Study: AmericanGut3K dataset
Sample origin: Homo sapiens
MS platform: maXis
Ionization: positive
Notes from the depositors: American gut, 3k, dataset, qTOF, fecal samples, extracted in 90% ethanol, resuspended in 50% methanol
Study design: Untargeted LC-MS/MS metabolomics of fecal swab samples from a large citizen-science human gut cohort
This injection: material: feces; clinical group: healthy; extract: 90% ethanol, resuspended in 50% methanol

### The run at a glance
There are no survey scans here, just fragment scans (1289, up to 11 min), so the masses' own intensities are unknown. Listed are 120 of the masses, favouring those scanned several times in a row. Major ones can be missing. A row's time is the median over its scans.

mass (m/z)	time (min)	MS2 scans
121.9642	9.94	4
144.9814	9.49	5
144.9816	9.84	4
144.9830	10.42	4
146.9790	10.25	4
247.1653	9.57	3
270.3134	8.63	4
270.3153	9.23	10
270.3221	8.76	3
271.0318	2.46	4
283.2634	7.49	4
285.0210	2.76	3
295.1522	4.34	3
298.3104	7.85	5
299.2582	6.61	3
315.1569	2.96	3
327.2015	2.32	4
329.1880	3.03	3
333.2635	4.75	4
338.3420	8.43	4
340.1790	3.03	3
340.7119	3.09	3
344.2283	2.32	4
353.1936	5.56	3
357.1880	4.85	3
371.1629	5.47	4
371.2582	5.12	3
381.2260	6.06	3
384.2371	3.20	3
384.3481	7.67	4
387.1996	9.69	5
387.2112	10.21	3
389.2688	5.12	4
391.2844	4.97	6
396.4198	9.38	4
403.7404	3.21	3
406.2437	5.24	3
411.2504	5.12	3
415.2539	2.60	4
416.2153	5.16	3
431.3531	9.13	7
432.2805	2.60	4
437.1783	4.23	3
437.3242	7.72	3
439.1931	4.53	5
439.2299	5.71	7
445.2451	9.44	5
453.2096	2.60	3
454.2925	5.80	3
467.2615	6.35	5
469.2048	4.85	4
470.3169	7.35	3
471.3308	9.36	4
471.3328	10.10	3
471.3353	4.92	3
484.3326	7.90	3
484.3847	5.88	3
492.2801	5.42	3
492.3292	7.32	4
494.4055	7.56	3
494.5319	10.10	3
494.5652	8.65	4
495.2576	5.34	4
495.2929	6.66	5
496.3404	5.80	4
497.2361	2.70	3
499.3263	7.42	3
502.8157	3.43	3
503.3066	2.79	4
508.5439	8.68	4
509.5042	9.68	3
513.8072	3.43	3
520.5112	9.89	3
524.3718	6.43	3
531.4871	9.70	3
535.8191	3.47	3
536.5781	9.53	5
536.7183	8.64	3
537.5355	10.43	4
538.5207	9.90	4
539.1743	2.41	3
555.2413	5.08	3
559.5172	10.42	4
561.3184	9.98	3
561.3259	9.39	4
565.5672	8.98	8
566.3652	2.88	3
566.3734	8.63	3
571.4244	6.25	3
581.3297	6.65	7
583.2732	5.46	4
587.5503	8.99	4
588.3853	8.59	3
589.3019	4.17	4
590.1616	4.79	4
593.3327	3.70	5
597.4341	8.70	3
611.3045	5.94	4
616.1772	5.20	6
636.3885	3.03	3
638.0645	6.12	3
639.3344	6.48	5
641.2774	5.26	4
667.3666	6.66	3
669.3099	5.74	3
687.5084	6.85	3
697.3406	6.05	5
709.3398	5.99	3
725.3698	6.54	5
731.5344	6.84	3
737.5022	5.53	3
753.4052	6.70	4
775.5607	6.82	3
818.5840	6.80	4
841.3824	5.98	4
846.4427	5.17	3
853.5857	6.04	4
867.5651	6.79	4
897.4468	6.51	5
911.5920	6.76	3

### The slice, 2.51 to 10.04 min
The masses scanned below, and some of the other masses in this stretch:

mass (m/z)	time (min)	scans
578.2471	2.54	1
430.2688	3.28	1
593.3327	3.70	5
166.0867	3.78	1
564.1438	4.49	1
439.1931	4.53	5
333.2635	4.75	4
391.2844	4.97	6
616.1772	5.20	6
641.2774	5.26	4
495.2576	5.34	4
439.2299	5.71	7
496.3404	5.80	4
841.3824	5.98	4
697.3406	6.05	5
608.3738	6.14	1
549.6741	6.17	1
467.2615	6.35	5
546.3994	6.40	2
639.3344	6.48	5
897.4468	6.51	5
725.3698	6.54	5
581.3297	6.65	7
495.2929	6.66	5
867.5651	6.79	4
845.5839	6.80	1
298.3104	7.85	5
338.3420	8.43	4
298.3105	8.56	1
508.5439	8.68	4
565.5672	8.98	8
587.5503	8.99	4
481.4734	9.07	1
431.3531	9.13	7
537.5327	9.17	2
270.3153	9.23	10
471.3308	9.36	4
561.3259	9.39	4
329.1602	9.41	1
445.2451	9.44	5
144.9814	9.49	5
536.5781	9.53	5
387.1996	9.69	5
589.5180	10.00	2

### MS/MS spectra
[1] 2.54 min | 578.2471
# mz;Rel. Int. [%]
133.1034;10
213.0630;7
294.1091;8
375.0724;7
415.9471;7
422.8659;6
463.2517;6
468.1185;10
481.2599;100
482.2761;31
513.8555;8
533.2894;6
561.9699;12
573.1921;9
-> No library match. Formula candidates: C30H41KN3O4S+ 0.47.

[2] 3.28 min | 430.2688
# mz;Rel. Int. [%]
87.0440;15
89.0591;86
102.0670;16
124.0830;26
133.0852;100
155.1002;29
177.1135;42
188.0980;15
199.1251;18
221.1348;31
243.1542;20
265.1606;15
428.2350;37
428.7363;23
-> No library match. Formula: undetermined. By mass alone: 89.0591 C4H9O2+, 87.0440 C4H7O2+.

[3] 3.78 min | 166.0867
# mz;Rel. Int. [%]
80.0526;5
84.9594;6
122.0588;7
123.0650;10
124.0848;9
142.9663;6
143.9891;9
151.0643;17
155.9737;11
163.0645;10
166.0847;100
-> Tentative composition C9H12NO2+. A better scan would help confirm this.

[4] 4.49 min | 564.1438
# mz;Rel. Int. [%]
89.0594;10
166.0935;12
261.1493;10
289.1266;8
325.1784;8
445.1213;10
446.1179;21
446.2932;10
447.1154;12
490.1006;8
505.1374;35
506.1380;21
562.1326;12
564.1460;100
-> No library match. Formula: undetermined. By mass alone: 89.0594 C4H9O2+.

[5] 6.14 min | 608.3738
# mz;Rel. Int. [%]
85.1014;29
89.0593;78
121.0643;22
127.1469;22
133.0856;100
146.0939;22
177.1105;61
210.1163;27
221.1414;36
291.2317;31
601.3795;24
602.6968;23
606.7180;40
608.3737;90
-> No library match. Formula: undetermined. By mass alone: 127.1469 C9H19+, 89.0593 C4H9O2+, 85.1014 C6H13+.

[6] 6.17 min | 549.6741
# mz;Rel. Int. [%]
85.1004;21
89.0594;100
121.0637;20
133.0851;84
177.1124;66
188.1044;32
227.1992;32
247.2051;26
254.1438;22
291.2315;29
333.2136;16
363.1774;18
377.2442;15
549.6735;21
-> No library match. Formula: undetermined. By mass alone: 89.0594 C4H9O2+, 85.1004 C6H13+.

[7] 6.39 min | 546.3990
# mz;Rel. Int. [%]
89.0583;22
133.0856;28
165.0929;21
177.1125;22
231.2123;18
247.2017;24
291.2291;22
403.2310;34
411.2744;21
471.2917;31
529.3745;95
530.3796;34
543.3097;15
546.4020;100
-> C29H56NO8+; most likely C29H52O8 as [M+NH4]+. No structure assigned. Confidence 0.75.
Possible structures for C29H52O8 [M+NH4]+ (probability): 48% CCCCCCCCCc1ccc(OCCOCCOCCOCCOCCOCCOCCO)cc1 | 6% CCCCCCCCCc1ccccc1OCCOCCOCCOCCOCCOCCOCCO | 3% CC(C)CCCCCCc1ccc(OCCOCCOCCOCCOCCOCCOCCO)cc1 | 43% none of these
Peaks: 403.2310 = C20H35O8+ | 529.3745 = C29H53O8+ | 546.4020 = precursor

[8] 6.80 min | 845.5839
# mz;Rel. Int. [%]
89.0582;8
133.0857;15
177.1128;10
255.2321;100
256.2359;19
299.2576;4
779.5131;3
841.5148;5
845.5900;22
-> Tentatively CCCCCCCCCCCCCC(=O)OCCOCCOCCOCCOCCOCCOCCOCCOCCOCCOCCOCCOCCOCCO or a related isomer (C42H84O16, [M+H]+). Confidence 0.59.
Peaks: 133.0857 = C6H13O3+ | 177.1128 = C8H17O4+ | 255.2321 = C16H31O2+ | 845.5900 = precursor

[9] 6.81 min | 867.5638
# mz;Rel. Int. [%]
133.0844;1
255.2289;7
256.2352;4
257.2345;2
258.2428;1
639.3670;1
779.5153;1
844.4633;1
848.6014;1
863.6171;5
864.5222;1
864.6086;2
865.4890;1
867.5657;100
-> Elutes with scan 8, and the two masses fit one molecule, C42H84O16, as [M+H]+ there and [M+Na]+ here. That would make the ion C42H84NaO16+.

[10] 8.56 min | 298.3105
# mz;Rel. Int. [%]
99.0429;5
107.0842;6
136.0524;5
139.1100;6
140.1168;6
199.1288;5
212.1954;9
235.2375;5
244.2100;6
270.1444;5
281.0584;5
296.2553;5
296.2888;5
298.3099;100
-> Tentative composition C19H40NO+.

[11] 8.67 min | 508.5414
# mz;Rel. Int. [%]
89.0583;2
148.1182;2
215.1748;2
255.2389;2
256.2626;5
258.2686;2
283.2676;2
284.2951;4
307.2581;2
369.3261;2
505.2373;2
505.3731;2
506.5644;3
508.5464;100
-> Tentative composition C34H70NO+. A better scan would help confirm this.

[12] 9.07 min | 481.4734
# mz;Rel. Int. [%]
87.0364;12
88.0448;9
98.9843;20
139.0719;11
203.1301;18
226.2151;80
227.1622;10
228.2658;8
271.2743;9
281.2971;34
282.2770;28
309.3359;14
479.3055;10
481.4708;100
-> Composition C30H61N2O2+; not identified further. A better scan would help confirm this.

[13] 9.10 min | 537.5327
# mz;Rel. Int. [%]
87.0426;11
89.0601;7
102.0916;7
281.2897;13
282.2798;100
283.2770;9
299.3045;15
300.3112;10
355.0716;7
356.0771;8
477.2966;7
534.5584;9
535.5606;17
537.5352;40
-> Tentative composition C34H69N2O2+. Confidence 0.58.
Possible structures for C34H68N2O2 [M+H]+ (probability): 38% N-[2-(hexadecanoylamino)ethyl]hexadecanamide, CCCCCCCCCCCCCCCC(=O)NCCNC(=O)CCCCCCCCCCCCCCC | 62% none of these
Peaks: 102.0916 = C5H12NO+ | 282.2798 = C18H36NO+ | 299.3045 = C18H39N2O+ | 537.5352 = precursor

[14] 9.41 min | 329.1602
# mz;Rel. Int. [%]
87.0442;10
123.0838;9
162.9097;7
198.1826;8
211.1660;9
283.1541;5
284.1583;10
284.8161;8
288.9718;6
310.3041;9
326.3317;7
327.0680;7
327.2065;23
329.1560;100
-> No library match. Formula: undetermined. Precursor loses CH2O2 to 283.1541. By mass alone: 87.0442 C4H7O2+.

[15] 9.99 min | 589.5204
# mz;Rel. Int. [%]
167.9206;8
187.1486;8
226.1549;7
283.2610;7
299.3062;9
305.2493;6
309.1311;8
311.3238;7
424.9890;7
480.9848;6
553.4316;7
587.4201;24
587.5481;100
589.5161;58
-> Tentative composition C36H70NaO4+. This ion alone may not settle the call.

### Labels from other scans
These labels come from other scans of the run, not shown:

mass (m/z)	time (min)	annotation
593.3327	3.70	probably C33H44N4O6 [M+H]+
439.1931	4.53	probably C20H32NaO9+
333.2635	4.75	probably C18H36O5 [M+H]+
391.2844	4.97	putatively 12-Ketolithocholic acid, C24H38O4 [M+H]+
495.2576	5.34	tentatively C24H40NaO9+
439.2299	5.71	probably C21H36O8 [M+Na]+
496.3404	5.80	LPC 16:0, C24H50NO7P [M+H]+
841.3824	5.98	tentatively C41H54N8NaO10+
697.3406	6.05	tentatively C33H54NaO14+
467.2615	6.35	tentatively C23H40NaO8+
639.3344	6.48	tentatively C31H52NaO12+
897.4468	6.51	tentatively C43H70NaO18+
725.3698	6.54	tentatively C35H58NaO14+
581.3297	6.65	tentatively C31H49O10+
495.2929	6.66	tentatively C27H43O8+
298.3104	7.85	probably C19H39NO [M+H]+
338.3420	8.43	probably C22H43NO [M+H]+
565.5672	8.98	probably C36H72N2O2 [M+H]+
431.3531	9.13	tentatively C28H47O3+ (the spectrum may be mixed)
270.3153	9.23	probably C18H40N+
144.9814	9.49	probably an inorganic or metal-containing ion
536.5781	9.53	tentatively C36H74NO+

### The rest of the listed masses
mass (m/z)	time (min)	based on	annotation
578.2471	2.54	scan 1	unknown
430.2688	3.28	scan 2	unknown
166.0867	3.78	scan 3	tentatively C9H12NO2+
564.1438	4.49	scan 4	unknown
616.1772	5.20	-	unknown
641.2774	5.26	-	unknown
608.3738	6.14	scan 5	unknown
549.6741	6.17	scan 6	unknown
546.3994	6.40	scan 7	probably C29H52O8 [M+NH4]+, in a PEG-type series, so probably a contaminant
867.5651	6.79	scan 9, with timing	probably [M+Na]+ of the molecule that gives 845.5839 (C42H84O16), usually a lab contaminant
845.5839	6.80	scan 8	tentatively CCCCCCCCCCCCCC(=O)OCCOCCOCCOCCOCCOCCOCCOCCOCCOCCOCCOCCOCCOCCO or an isomer, C42H84O16 [M+H]+, usually a lab contaminant
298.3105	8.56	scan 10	tentatively C19H40NO+
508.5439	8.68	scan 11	tentatively C34H70NO+
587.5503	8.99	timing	probably [M+Na]+ of the molecule that gives 565.5672 (C36H72N2O2)
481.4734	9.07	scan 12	probably C30H61N2O2+
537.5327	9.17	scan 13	tentatively C34H69N2O2+
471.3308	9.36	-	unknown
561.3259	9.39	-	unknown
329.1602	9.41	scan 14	unknown
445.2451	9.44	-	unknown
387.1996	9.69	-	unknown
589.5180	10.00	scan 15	tentatively C36H70NaO4+

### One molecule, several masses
- At 6.80 min, 2 masses probably come from one molecule, tentatively CCCCCCCCCCCCCC(=O)OCCOCCOCCOCCOCCOCCOCCOCCOCCOCCOCCOCCOCCOCCO or an isomer (C42H84O16), usually a lab contaminant: 845.5839 [M+H]+ and 867.5651 [M+Na]+.
- At 8.98 min, 2 masses probably come from one molecule, C36H72N2O2: 565.5672 [M+H]+ and 587.5503 [M+Na]+.